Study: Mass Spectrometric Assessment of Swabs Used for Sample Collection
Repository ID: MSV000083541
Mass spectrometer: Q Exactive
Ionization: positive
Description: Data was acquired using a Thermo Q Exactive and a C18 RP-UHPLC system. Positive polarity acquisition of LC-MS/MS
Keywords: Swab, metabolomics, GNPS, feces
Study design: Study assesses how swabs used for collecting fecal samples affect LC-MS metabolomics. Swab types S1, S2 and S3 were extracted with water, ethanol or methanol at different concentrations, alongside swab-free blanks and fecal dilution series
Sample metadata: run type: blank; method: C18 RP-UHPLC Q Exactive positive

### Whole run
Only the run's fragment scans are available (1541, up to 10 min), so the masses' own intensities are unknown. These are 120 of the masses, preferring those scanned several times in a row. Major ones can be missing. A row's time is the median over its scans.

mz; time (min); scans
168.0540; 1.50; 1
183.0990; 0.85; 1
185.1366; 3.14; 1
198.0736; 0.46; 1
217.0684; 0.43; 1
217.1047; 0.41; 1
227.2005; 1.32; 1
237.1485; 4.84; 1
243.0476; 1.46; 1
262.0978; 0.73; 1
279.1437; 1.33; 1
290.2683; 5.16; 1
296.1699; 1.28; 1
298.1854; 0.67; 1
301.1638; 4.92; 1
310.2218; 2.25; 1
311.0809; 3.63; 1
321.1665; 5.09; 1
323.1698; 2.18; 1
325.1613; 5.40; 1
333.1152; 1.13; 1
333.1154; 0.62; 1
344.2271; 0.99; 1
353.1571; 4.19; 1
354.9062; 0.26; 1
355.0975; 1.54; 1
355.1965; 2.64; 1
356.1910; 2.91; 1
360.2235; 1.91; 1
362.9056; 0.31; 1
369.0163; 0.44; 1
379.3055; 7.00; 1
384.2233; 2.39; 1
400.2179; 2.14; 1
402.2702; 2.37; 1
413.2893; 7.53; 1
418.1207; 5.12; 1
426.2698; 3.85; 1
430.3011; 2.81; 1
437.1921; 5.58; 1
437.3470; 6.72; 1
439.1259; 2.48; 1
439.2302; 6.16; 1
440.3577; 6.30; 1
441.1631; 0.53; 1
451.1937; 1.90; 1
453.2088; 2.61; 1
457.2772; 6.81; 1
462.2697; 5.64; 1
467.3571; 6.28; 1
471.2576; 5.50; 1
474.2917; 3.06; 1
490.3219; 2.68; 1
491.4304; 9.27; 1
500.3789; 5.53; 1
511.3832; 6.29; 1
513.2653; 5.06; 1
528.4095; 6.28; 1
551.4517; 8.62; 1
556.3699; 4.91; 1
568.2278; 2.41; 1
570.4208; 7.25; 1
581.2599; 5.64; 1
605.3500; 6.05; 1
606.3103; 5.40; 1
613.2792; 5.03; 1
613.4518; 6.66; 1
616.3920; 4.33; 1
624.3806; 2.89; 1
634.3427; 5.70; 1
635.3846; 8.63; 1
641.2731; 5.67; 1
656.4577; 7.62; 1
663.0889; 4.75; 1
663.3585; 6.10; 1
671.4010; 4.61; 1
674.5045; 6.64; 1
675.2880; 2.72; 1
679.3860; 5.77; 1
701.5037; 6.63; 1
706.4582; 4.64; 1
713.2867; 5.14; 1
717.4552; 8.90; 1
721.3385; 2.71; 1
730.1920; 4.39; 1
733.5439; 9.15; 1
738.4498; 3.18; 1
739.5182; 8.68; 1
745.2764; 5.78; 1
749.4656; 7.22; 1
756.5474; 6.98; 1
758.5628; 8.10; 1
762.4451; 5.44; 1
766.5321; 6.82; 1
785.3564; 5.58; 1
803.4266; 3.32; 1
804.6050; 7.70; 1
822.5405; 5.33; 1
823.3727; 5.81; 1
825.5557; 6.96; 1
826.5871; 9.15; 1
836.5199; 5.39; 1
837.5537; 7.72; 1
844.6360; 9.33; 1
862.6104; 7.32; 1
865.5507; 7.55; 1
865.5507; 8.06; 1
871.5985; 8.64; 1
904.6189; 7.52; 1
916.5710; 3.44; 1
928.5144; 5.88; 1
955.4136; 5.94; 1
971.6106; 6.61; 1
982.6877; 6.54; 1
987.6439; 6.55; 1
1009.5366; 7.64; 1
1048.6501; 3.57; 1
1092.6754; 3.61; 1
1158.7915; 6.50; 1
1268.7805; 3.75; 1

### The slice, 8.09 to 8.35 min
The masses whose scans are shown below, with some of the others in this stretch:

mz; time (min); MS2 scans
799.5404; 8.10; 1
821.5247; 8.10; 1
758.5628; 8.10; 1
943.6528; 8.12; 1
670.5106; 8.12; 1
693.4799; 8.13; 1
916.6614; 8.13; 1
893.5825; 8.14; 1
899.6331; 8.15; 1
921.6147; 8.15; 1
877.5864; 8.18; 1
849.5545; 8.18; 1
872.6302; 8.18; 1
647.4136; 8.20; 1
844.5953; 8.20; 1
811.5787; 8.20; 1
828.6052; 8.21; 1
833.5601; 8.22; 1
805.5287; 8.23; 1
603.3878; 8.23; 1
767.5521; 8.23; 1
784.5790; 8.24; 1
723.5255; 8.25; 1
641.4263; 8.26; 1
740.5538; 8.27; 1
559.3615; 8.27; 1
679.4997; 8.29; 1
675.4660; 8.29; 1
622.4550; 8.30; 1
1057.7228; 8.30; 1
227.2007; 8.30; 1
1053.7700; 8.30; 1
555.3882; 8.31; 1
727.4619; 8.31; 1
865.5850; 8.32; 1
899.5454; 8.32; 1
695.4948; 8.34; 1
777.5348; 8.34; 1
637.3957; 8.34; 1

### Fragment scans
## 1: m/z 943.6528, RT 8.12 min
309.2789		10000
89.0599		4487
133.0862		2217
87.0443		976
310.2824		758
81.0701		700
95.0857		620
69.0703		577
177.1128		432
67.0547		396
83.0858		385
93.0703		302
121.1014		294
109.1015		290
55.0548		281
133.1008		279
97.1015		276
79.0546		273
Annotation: Fragments with one fitting formula: 95.0857 C7H11+, 89.0599 C4H9O2+, 87.0443 C4H7O2+, 81.0701 C6H9+, 69.0703 C5H9+. Commonly read as 89.0599 (polyethylene glycol unit), though other structures fit. No formula scored well. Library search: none.

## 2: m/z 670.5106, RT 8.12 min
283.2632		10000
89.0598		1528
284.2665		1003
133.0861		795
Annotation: [M+NH4]+ of C34H68O11; probably CCCCCCCCCCCCCCCC(=O)OCCOCCOCCOCCOCCOCCOCCOCCOCCO or a near isomer. Confidence 0.71. Likely class: Fatty Acyls.
Fragment ions:
89.0598 = C4H9O2+
283.2632 = C18H35O2+

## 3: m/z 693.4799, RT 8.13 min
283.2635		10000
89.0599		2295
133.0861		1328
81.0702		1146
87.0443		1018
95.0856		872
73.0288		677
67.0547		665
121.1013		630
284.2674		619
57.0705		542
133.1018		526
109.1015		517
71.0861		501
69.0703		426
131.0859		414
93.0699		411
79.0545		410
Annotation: Fragments with one fitting formula: 121.1013 C9H13+, 109.1015 C8H13+, 95.0856 C7H11+, 89.0599 C4H9O2+, 87.0443 C4H7O2+, 81.0702 C6H9+, 73.0288 C3H5O2+, 71.0861 C5H11+, 67.0547 C5H7+. Commonly read as 89.0599 (polyethylene glycol unit), though other structures fit. Candidate ion formulas, none certain: C36H69O12+ 0.21; C37H65N4O8+ 0.10. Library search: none.

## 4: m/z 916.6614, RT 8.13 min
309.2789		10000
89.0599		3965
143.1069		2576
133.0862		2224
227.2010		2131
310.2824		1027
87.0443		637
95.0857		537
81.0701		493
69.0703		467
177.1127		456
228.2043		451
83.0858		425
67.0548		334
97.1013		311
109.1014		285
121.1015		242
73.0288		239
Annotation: Fragments with one fitting formula: 143.1069 C8H15O2+, 95.0857 C7H11+, 89.0599 C4H9O2+, 87.0443 C4H7O2+. Commonly read as 89.0599 (polyethylene glycol unit), though other structures fit. No formula scored well. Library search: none.

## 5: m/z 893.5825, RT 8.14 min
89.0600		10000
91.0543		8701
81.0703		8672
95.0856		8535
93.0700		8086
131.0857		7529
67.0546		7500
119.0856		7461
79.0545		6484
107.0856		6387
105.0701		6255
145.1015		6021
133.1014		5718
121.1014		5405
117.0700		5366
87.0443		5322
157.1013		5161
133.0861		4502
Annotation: Tentative composition C44H86NaO16+. This ion alone may not settle the call. Confidence 0.76.
Fragment ions:
67.0546 = C5H7+
79.0545 = C6H7+
81.0703 = C6H9+
87.0443 = C4H7O2+
89.0600 = C4H9O2+
91.0543 = C7H7+
93.0700 = C7H9+
95.0856 = C7H11+
105.0701 = C8H9+
107.0856 = C8H11+
117.0700 = C9H9+
119.0856 = C9H11+
121.1014 = C9H13+
145.1015 = C11H13+
157.1013 = C12H13+

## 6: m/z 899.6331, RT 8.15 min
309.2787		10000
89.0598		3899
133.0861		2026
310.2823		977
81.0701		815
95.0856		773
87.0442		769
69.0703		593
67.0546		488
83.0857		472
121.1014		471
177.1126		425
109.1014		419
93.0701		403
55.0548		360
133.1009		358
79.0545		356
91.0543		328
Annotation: Tentative composition C46H91O16+. This ion alone may not settle the call. Confidence 0.59.
Fragment ions:
67.0546 = C5H7+
69.0703 = C5H9+
81.0701 = C6H9+
83.0857 = C6H11+
87.0442 = C4H7O2+
89.0598 = C4H9O2+
93.0701 = C7H9+
95.0856 = C7H11+
109.1014 = C8H13+
121.1014 = C9H13+
309.2787 = C20H37O2+

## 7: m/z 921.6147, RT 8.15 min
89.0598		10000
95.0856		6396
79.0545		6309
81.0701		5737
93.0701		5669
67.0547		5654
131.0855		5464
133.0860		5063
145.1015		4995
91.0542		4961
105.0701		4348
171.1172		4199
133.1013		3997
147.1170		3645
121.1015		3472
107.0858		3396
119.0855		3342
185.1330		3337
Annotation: [M+Na]+ of C46H90O16; a weak lead is CCCCCCCCC=CCCCCCCCC(=O)OCCOCCOCCOCCOCCOCCOCCOCCOCCOCCOCCOCCOCCOCCO or something close to it. This ion alone may not settle the call. Confidence 0.58.
Fragment ions:
67.0547 = C5H7+
79.0545 = C6H7+
81.0701 = C6H9+
89.0598 = C4H9O2+
91.0542 = C7H7+
93.0701 = C7H9+
95.0856 = C7H11+
105.0701 = C8H9+
107.0858 = C8H11+
119.0855 = C9H11+
121.1015 = C9H13+
145.1015 = C11H13+
147.1170 = C11H15+
171.1172 = C13H15+
185.1330 = C14H17+

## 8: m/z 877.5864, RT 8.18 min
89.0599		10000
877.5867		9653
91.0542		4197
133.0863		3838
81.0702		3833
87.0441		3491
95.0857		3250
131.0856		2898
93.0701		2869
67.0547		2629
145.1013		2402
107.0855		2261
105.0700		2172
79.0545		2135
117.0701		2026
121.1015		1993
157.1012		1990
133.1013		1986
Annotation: Tentative composition C44H86NaO15+. This ion alone may not settle the call. Confidence 0.68.
Fragment ions:
67.0547 = C5H7+
79.0545 = C6H7+
81.0702 = C6H9+
87.0441 = C4H7O2+
89.0599 = C4H9O2+
91.0542 = C7H7+
93.0701 = C7H9+
95.0857 = C7H11+
105.0700 = C8H9+
107.0855 = C8H11+
117.0701 = C9H9+
121.1015 = C9H13+
145.1013 = C11H13+
157.1012 = C12H13+
877.5867 = C44H86NaO15+ (precursor)

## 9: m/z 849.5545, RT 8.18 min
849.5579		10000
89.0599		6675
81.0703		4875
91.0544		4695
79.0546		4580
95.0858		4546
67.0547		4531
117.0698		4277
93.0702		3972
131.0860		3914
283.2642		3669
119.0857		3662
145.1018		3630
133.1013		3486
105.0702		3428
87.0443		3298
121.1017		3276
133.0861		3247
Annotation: [M+Na]+ of C42H82O15; a weak lead is CCCCCCCCCC(=O)OCCOCCOCCOCCOCCOCCOCCOCCOCCOCCOCCOCCOC(=O)CCCCCCC or something close to it. This ion alone may not settle the call. Confidence 0.51.
Fragment ions:
67.0547 = C5H7+
79.0546 = C6H7+
81.0703 = C6H9+
87.0443 = C4H7O2+
89.0599 = C4H9O2+
91.0544 = C7H7+
93.0702 = C7H9+
95.0858 = C7H11+
105.0702 = C8H9+
117.0698 = C9H9+
119.0857 = C9H11+
121.1017 = C9H13+
145.1018 = C11H13+
283.2642 = C18H35O2+
849.5579 = C42H82NaO15+ (precursor)

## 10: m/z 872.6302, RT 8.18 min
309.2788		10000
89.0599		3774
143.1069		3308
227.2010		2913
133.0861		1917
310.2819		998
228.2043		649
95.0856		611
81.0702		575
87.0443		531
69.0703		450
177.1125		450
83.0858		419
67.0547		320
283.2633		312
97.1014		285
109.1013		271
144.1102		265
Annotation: Likely formula C44H86O15 ([M+NH4]+, ion C44H90NO15+). Confidence 0.70.
Ranked candidates for C44H86O15 [M+NH4]+:
CCCCCCCCC=CCCCCCCCC(=O)OCCOCCOCCOCCOCCOCCOCCOCCOCCOCCOCCOCCOCCO (in silico), p=0.19
something else, p=0.81
Fragment ions:
69.0703 = C5H9+
81.0702 = C6H9+
83.0858 = C6H11+
87.0443 = C4H7O2+
89.0599 = C4H9O2+
95.0856 = C7H11+
143.1069 = C8H15O2+
227.2010 = C14H27O2+
309.2788 = C20H37O2+

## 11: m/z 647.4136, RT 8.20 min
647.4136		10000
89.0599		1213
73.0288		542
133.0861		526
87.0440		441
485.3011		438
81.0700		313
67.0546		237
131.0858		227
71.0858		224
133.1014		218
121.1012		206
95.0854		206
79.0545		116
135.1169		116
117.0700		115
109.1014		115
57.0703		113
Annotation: [M+K]+ of C32H64O10; a weak lead is CCCCCCCCCCCCCCCC(=O)OCCOCCOCCOCCOCCOCCOCCOCCO or something close to it. This ion alone may not settle the call. Confidence 0.65.
Fragment ions:
57.0703 = C4H9+
67.0546 = C5H7+
71.0858 = C5H11+
73.0288 = C3H5O2+
79.0545 = C6H7+
81.0700 = C6H9+
87.0440 = C4H7O2+
89.0599 = C4H9O2+
95.0854 = C7H11+
109.1014 = C8H13+
117.0700 = C9H9+
121.1012 = C9H13+
135.1169 = C10H15+
647.4136 = C32H64KO10+ (precursor)

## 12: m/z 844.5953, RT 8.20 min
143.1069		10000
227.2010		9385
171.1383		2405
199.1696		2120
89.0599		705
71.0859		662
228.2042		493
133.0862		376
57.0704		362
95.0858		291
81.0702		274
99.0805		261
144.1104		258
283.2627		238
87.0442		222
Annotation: [M+NH4]+ of C42H82O15; a weak lead is CCCCCCCCCCCC(=O)OCCOCCOCCOCCOCCOCCOCCOCCOCCOCCOCCOCCOC(=O)CCCCC or something close to it. Confidence 0.60.
Fragment ions:
71.0859 = C5H11+
89.0599 = C4H9O2+
143.1069 = C8H15O2+
171.1383 = C10H19O2+
199.1696 = C12H23O2+
227.2010 = C14H27O2+

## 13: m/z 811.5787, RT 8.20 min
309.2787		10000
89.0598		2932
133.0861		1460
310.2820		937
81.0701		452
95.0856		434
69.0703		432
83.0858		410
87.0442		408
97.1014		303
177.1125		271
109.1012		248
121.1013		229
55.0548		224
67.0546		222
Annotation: [M+H]+ of C42H82O14; a weak lead is CCCCCCCCC=CCCCCCCCC(=O)OCCOCCOCCOCCOCCOCCOCCOCCOCCOCCOCCOCCO or something close to it. Confidence 0.63.
Fragment ions:
69.0703 = C5H9+
81.0701 = C6H9+
83.0858 = C6H11+
87.0442 = C4H7O2+
89.0598 = C4H9O2+
95.0856 = C7H11+
309.2787 = C20H37O2+

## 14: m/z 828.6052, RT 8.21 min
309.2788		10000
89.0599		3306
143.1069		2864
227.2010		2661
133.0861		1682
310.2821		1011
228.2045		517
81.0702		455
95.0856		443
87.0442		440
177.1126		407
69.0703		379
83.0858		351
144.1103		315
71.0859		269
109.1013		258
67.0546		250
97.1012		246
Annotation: Elutes with scan 13, and the two masses fit one molecule, C42H82O14, as [M+H]+ there and [M+NH4]+ here. [M+NH4]+ of C42H82O14; a weak lead is CCCCCCCCC=CCCCCCCCC(=O)OCCOCCOCCOCCOCCOCCOCCOCCOCCOCCOCCOCCO or something close to it. A better scan would help confirm this. Confidence 0.63.
Fragment ions:
81.0702 = C6H9+
87.0442 = C4H7O2+
89.0599 = C4H9O2+
95.0856 = C7H11+
143.1069 = C8H15O2+
227.2010 = C14H27O2+
309.2788 = C20H37O2+

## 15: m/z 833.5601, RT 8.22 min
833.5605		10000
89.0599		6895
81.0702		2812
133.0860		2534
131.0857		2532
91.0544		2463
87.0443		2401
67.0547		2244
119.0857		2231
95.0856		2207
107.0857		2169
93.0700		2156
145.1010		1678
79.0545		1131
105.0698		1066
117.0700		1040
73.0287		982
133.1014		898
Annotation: Elutes with scan 13, and together they fit one molecule, C42H82O14, as [M+H]+ there and [M+Na]+ here. So this ion is probably C42H82NaO14+.
Fragment ions:
67.0547 = C5H7+
73.0287 = C3H5O2+
79.0545 = C6H7+
81.0702 = C6H9+
87.0443 = C4H7O2+
89.0599 = C4H9O2+
91.0544 = C7H7+
93.0700 = C7H9+
95.0856 = C7H11+
105.0698 = C8H9+
107.0857 = C8H11+
117.0700 = C9H9+
119.0857 = C9H11+
145.1010 = C11H13+
833.5605 = C42H82NaO14+ (precursor)

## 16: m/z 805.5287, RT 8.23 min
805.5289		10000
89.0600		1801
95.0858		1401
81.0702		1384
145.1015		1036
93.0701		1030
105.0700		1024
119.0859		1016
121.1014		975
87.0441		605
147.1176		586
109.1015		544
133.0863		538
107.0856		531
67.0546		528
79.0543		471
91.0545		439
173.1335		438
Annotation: Likely formula C40H78O14 ([M+Na]+, ion C40H78NaO14+). This ion alone may not settle the call. Confidence 0.84.
Fragment ions:
67.0546 = C5H7+
79.0543 = C6H7+
81.0702 = C6H9+
87.0441 = C4H7O2+
89.0600 = C4H9O2+
91.0545 = C7H7+
93.0701 = C7H9+
95.0858 = C7H11+
105.0700 = C8H9+
107.0856 = C8H11+
109.1015 = C8H13+
119.0859 = C9H11+
121.1014 = C9H13+
145.1015 = C11H13+
147.1176 = C11H15+
173.1335 = C13H17+
805.5289 = C40H78NaO14+ (precursor)

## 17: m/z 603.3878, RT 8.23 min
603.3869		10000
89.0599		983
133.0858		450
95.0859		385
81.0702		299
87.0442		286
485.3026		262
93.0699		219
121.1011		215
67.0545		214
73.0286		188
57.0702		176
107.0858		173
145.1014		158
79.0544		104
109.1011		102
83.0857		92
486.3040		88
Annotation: Tentative composition C33H56NaO8+. Confidence 0.65.
Fragment ions:
57.0702 = C4H9+
67.0545 = C5H7+
73.0286 = C3H5O2+
79.0544 = C6H7+
81.0702 = C6H9+
83.0857 = C6H11+
87.0442 = C4H7O2+
93.0699 = C7H9+
95.0859 = C7H11+
107.0858 = C8H11+
109.1011 = C8H13+
121.1011 = C9H13+
145.1014 = C11H13+
603.3869 = C33H56NaO8+ (precursor)

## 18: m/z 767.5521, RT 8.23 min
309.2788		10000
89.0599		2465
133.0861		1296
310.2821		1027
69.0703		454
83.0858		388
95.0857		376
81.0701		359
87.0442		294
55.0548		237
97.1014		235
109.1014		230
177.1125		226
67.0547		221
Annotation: Tentative composition C40H79O13+. Confidence 0.57.
Ranked candidates for C40H78O13 [M+H]+:
CCCCCCCCC=CCCCCCCCC(=O)OCCOCCOCCOCCOCCOCCOCCOCCOCCOCCOCCO (in silico), p=0.14
something else, p=0.86
Fragment ions:
69.0703 = C5H9+
89.0599 = C4H9O2+
309.2788 = C20H37O2+

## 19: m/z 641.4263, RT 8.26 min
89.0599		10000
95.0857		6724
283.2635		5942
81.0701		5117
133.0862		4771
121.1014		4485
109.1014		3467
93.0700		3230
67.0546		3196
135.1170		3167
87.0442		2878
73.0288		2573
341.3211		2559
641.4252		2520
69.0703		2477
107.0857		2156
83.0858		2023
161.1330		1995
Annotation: Candidate ion formulas, none certain: C35H61O10+ 0.82. Top candidate: [M+H]+ of C35H60O10. Assuming C35H61O10+: peaks explained: 341.3211 C25H41+, 283.2635 C18H35O2+, 161.1330 C12H17+, 135.1170 C10H15+, 121.1014 C9H13+, 109.1014 C8H13+, 107.0857 C8H11+, 95.0857 C7H11+, 93.0700 C7H9+, 87.0442 C4H7O2+, 83.0858 C6H11+, 81.0701 C6H9+, 73.0288 C3H5O2+, 69.0703 C5H9+, 67.0546 C5H7+. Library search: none.

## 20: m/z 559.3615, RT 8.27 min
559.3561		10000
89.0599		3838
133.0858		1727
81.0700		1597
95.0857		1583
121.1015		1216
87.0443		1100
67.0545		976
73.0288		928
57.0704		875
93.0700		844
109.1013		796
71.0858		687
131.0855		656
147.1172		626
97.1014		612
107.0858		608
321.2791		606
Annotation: Fragments with one fitting formula: 147.1172 C11H15+, 121.1015 C9H13+, 109.1013 C8H13+, 107.0858 C8H11+, 97.1014 C7H13+, 95.0857 C7H11+, 93.0700 C7H9+, 89.0599 C4H9O2+, 87.0443 C4H7O2+, 81.0700 C6H9+, 73.0288 C3H5O2+, 71.0858 C5H11+, 67.0545 C5H7+, 57.0704 C4H9+. Commonly read as 89.0599 (polyethylene glycol unit), though other structures fit. Candidate ion formulas, none certain: C33H51O7+ 0.28. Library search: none.

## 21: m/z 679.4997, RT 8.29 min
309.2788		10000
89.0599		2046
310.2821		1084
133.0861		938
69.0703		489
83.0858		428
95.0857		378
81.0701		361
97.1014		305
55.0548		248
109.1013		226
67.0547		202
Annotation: [M+H]+ of C36H70O11; a weak lead is CCCCCCCCC=CCCCCCCCC(=O)OCCOCCOCCOCCOCCOCCOCCOCCOCCO or something close to it. A better scan would help confirm this. Confidence 0.58.
Fragment ions:
69.0703 = C5H9+
83.0858 = C6H11+
89.0599 = C4H9O2+
309.2788 = C20H37O2+

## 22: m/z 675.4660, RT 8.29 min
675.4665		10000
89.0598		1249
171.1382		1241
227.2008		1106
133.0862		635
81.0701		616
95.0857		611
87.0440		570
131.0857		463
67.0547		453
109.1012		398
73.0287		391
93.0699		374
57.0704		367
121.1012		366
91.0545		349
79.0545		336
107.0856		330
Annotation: Fragments with one fitting formula: 171.1382 C10H19O2+, 121.1012 C9H13+, 109.1012 C8H13+, 107.0856 C8H11+, 95.0857 C7H11+, 93.0699 C7H9+, 91.0545 C7H7+, 89.0598 C4H9O2+, 87.0440 C4H7O2+, 81.0701 C6H9+, 79.0545 C6H7+, 73.0287 C3H5O2+, 67.0547 C5H7+, 57.0704 C4H9+. Commonly read as 91.0545 (benzyl or tropylium), 89.0598 (polyethylene glycol unit), though other structures fit. Candidate ion formulas, none certain: C36H67O11+ 0.27. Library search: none.

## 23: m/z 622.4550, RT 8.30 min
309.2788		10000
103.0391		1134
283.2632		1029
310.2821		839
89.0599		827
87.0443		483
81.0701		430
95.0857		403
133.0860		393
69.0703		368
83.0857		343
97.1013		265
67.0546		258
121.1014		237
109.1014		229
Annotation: [M+NH4]+ of C32H60O10; a weak lead is Tween 80, CCCCCCCCC=CCCCCCCCC(=O)OCCOCC(OCCO)C1OCC(OCCO)C1OCCO or something close to it. Confidence 0.56.
Ranked candidates for C32H60O10 [M+NH4]+:
Tween 80, CCCCCCCCC=CCCCCCCCC(=O)OCCOCC(OCCO)C1OCC(OCCO)C1OCCO, p=0.18
something else, p=0.82
Fragment ions:
81.0701 = C6H9+
87.0443 = C4H7O2+
89.0599 = C4H9O2+
95.0857 = C7H11+
103.0391 = C4H7O3+
283.2632 = C18H35O2+
309.2788 = C20H37O2+

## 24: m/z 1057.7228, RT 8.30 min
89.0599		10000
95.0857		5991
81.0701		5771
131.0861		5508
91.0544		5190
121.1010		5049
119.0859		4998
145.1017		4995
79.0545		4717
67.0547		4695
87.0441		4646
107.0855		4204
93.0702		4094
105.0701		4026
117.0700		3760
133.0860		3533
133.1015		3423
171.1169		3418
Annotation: [M+Na]+ of C52H106O19; a weak lead is CCCCCCCCCCCCCCCCOCCOCCOCCOCCOCCOCCOCCOCCOCCOCCOCCOCCOCCOCCOCCOCCOCCOCCO or something close to it. This ion alone may not settle the call. Confidence 0.61.
Fragment ions:
67.0547 = C5H7+
79.0545 = C6H7+
81.0701 = C6H9+
87.0441 = C4H7O2+
89.0599 = C4H9O2+
91.0544 = C7H7+
93.0702 = C7H9+
95.0857 = C7H11+
105.0701 = C8H9+
107.0855 = C8H11+
117.0700 = C9H9+
119.0859 = C9H11+
121.1010 = C9H13+
145.1017 = C11H13+
171.1169 = C13H15+

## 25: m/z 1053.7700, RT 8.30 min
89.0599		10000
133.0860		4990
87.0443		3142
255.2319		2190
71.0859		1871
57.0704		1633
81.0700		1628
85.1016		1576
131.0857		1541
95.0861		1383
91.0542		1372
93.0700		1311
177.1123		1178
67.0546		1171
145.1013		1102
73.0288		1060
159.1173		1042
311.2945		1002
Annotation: [M+NH4]+ of C52H106O19; a weak lead is CCCCCCCCCCCCCCCCOCCOCCOCCOCCOCCOCCOCCOCCOCCOCCOCCOCCOCCOCCOCCOCCOCCOCCO or something close to it. What was isolated is the M+1 isotope of that ion. Confidence 0.61.

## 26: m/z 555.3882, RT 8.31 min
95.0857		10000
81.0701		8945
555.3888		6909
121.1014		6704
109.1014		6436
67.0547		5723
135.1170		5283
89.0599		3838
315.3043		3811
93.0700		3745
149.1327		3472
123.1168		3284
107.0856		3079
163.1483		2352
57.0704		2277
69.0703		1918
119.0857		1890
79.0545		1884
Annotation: Tentative composition C29H56NaO8+. This ion alone may not settle the call. Confidence 0.51.
Fragment ions:
57.0704 = C4H9+
67.0547 = C5H7+
69.0703 = C5H9+
79.0545 = C6H7+
81.0701 = C6H9+
93.0700 = C7H9+
95.0857 = C7H11+
107.0856 = C8H11+
109.1014 = C8H13+
119.0857 = C9H11+
121.1014 = C9H13+
123.1168 = C9H15+
135.1170 = C10H15+
149.1327 = C11H17+
163.1483 = C12H19+
555.3888 = C29H56NaO8+ (precursor)

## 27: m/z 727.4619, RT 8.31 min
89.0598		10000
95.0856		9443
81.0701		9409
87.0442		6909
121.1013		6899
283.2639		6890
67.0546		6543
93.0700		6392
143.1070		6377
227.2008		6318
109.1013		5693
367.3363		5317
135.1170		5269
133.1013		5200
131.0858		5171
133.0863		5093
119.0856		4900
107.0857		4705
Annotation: Candidate ion formulas, none certain: C39H67O12+ 0.63. Top candidate: [M+H]+ of C39H66O12. Assuming C39H67O12+: peaks explained: 367.3363 C27H43+, 283.2639 C18H35O2+, 227.2008 C14H27O2+, 143.1070 C8H15O2+, 135.1170 C10H15+, 121.1013 C9H13+, 119.0856 C9H11+, 109.1013 C8H13+, 107.0857 C8H11+, 95.0856 C7H11+, 93.0700 C7H9+, 89.0598 C4H9O2+, 87.0442 C4H7O2+, 81.0701 C6H9+, 67.0546 C5H7+. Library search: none.

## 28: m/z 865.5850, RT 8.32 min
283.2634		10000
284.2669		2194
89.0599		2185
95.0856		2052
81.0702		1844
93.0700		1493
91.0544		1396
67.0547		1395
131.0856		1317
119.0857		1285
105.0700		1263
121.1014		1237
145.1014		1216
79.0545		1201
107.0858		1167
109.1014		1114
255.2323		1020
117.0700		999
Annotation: Likely formula C43H86O15 ([M+Na]+, ion C43H86NaO15+). This ion alone may not settle the call. Confidence 0.76.
Fragment ions:
67.0547 = C5H7+
79.0545 = C6H7+
81.0702 = C6H9+
89.0599 = C4H9O2+
91.0544 = C7H7+
93.0700 = C7H9+
95.0856 = C7H11+
105.0700 = C8H9+
107.0858 = C8H11+
109.1014 = C8H13+
117.0700 = C9H9+
119.0857 = C9H11+
121.1014 = C9H13+
145.1014 = C11H13+
255.2323 = C16H31O2+
283.2634 = C18H35O2+

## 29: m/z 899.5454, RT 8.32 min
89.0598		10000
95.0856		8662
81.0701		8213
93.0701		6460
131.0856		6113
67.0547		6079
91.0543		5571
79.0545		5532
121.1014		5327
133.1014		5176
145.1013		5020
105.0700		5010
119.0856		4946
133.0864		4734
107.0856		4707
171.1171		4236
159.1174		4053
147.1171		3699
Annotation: Fragments with one fitting formula: 171.1171 C13H15+, 159.1174 C12H15+, 147.1171 C11H15+, 145.1013 C11H13+, 121.1014 C9H13+, 119.0856 C9H11+, 107.0856 C8H11+, 105.0700 C8H9+, 95.0856 C7H11+, 93.0701 C7H9+, 91.0543 C7H7+, 89.0598 C4H9O2+, 81.0701 C6H9+, 79.0545 C6H7+, 67.0547 C5H7+. Commonly read as 91.0543 (benzyl or tropylium), 89.0598 (polyethylene glycol unit), though other structures fit. No formula scored well. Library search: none.

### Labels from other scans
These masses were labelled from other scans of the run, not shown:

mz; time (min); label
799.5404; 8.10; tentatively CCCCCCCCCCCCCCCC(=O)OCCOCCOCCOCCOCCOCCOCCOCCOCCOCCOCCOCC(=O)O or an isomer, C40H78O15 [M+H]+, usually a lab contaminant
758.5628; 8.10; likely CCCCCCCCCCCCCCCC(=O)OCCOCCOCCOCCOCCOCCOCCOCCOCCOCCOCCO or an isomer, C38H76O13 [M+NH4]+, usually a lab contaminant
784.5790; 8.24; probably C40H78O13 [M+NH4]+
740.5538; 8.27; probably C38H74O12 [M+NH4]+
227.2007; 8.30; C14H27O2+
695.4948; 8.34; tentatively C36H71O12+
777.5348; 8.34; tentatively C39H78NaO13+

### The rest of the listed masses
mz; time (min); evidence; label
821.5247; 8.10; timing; probably [M+Na]+ of the molecule that gives 799.5404 (C40H78O15), usually a lab contaminant
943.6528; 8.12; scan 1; unknown
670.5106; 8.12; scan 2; likely CCCCCCCCCCCCCCCC(=O)OCCOCCOCCOCCOCCOCCOCCOCCOCCO or an isomer, C34H68O11 [M+NH4]+, usually a lab contaminant
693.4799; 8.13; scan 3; unknown
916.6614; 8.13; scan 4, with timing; probably [M+NH4]+ of the molecule that gives 921.6147 (C46H90O16), usually a lab contaminant
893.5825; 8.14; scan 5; tentatively C44H86NaO16+
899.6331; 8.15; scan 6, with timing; probably [M+H]+ of the molecule that gives 921.6147 (C46H90O16), usually a lab contaminant
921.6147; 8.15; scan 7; tentatively CCCCCCCCC=CCCCCCCCC(=O)OCCOCCOCCOCCOCCOCCOCCOCCOCCOCCOCCOCCOCCOCCO or an isomer, C46H90O16 [M+Na]+, usually a lab contaminant
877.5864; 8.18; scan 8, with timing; probably [M+Na]+ of the molecule that gives 872.6302 (C44H86O15)
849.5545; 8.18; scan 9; tentatively CCCCCCCCCC(=O)OCCOCCOCCOCCOCCOCCOCCOCCOCCOCCOCCOCCOC(=O)CCCCCCC or an isomer, C42H82O15 [M+Na]+, usually a lab contaminant
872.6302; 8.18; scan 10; probably C44H86O15 [M+NH4]+
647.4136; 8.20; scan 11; tentatively CCCCCCCCCCCCCCCC(=O)OCCOCCOCCOCCOCCOCCOCCOCCO or an isomer, C32H64O10 [M+K]+, usually a lab contaminant
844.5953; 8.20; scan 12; tentatively CCCCCCCCCCCC(=O)OCCOCCOCCOCCOCCOCCOCCOCCOCCOCCOCCOCCOC(=O)CCCCC or an isomer, C42H82O15 [M+NH4]+, usually a lab contaminant
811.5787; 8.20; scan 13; tentatively CCCCCCCCC=CCCCCCCCC(=O)OCCOCCOCCOCCOCCOCCOCCOCCOCCOCCOCCOCCO or an isomer, C42H82O14 [M+H]+, usually a lab contaminant
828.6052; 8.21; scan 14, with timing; probably [M+NH4]+ of the molecule that gives 811.5787 (C42H82O14), usually a lab contaminant
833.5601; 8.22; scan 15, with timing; probably [M+Na]+ of the molecule that gives 811.5787 (C42H82O14), usually a lab contaminant
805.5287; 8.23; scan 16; probably C40H78O14 [M+Na]+
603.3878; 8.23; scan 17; tentatively C33H56NaO8+
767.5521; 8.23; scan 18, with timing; probably [M+H]+ of the molecule that gives 784.5790 (C40H78O13)
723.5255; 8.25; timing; probably [M+H]+ of the molecule that gives 740.5538 (C38H74O12)
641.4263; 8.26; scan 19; unknown
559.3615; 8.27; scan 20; unknown
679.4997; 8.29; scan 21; tentatively CCCCCCCCC=CCCCCCCCC(=O)OCCOCCOCCOCCOCCOCCOCCOCCOCCO or an isomer, C36H70O11 [M+H]+, usually a lab contaminant
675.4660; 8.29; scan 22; unknown
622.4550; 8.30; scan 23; tentatively Tween 80 or an isomer, C32H60O10 [M+NH4]+, usually a lab contaminant
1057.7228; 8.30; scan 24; tentatively CCCCCCCCCCCCCCCCOCCOCCOCCOCCOCCOCCOCCOCCOCCOCCOCCOCCOCCOCCOCCOCCOCCOCCO or an isomer, C52H106O19 [M+Na]+, usually a lab contaminant
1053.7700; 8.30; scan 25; perhaps an isotope peak of C52H110NO19+
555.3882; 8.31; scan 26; tentatively C29H56NaO8+
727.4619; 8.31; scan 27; unknown
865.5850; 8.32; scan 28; probably C43H86O15 [M+Na]+
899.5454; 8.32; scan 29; unknown
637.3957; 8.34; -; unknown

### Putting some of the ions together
- At 8.10 min, 2 masses probably come from one molecule, tentatively CCCCCCCCCCCCCCCC(=O)OCCOCCOCCOCCOCCOCCOCCOCCOCCOCCOCCOCC(=O)O or an isomer (C40H78O15), usually a lab contaminant: 799.5404 [M+H]+ and 821.5247 [M+Na]+.
- At 8.15 min, 3 masses probably come from one molecule, tentatively CCCCCCCCC=CCCCCCCCC(=O)OCCOCCOCCOCCOCCOCCOCCOCCOCCOCCOCCOCCOCCOCCO or an isomer (C46H90O16), usually a lab contaminant: 921.6147 [M+Na]+, 899.6331 [M+H]+ and 916.6614 [M+NH4]+.
- At 8.18 min, 2 masses probably come from one molecule, C44H86O15: 872.6302 [M+NH4]+ and 877.5864 [M+Na]+.
- At 8.20 min, 3 masses probably come from one molecule, tentatively CCCCCCCCC=CCCCCCCCC(=O)OCCOCCOCCOCCOCCOCCOCCOCCOCCOCCOCCOCCO or an isomer (C42H82O14), usually a lab contaminant: 811.5787 [M+H]+, 833.5601 [M+Na]+ and 828.6052 [M+NH4]+.
- At 8.24 min, 2 masses probably come from one molecule, C40H78O13: 784.5790 [M+NH4]+ and 767.5521 [M+H]+.
- At 8.27 min, 2 masses probably come from one molecule, C38H74O12: 740.5538 [M+NH4]+ and 723.5255 [M+H]+.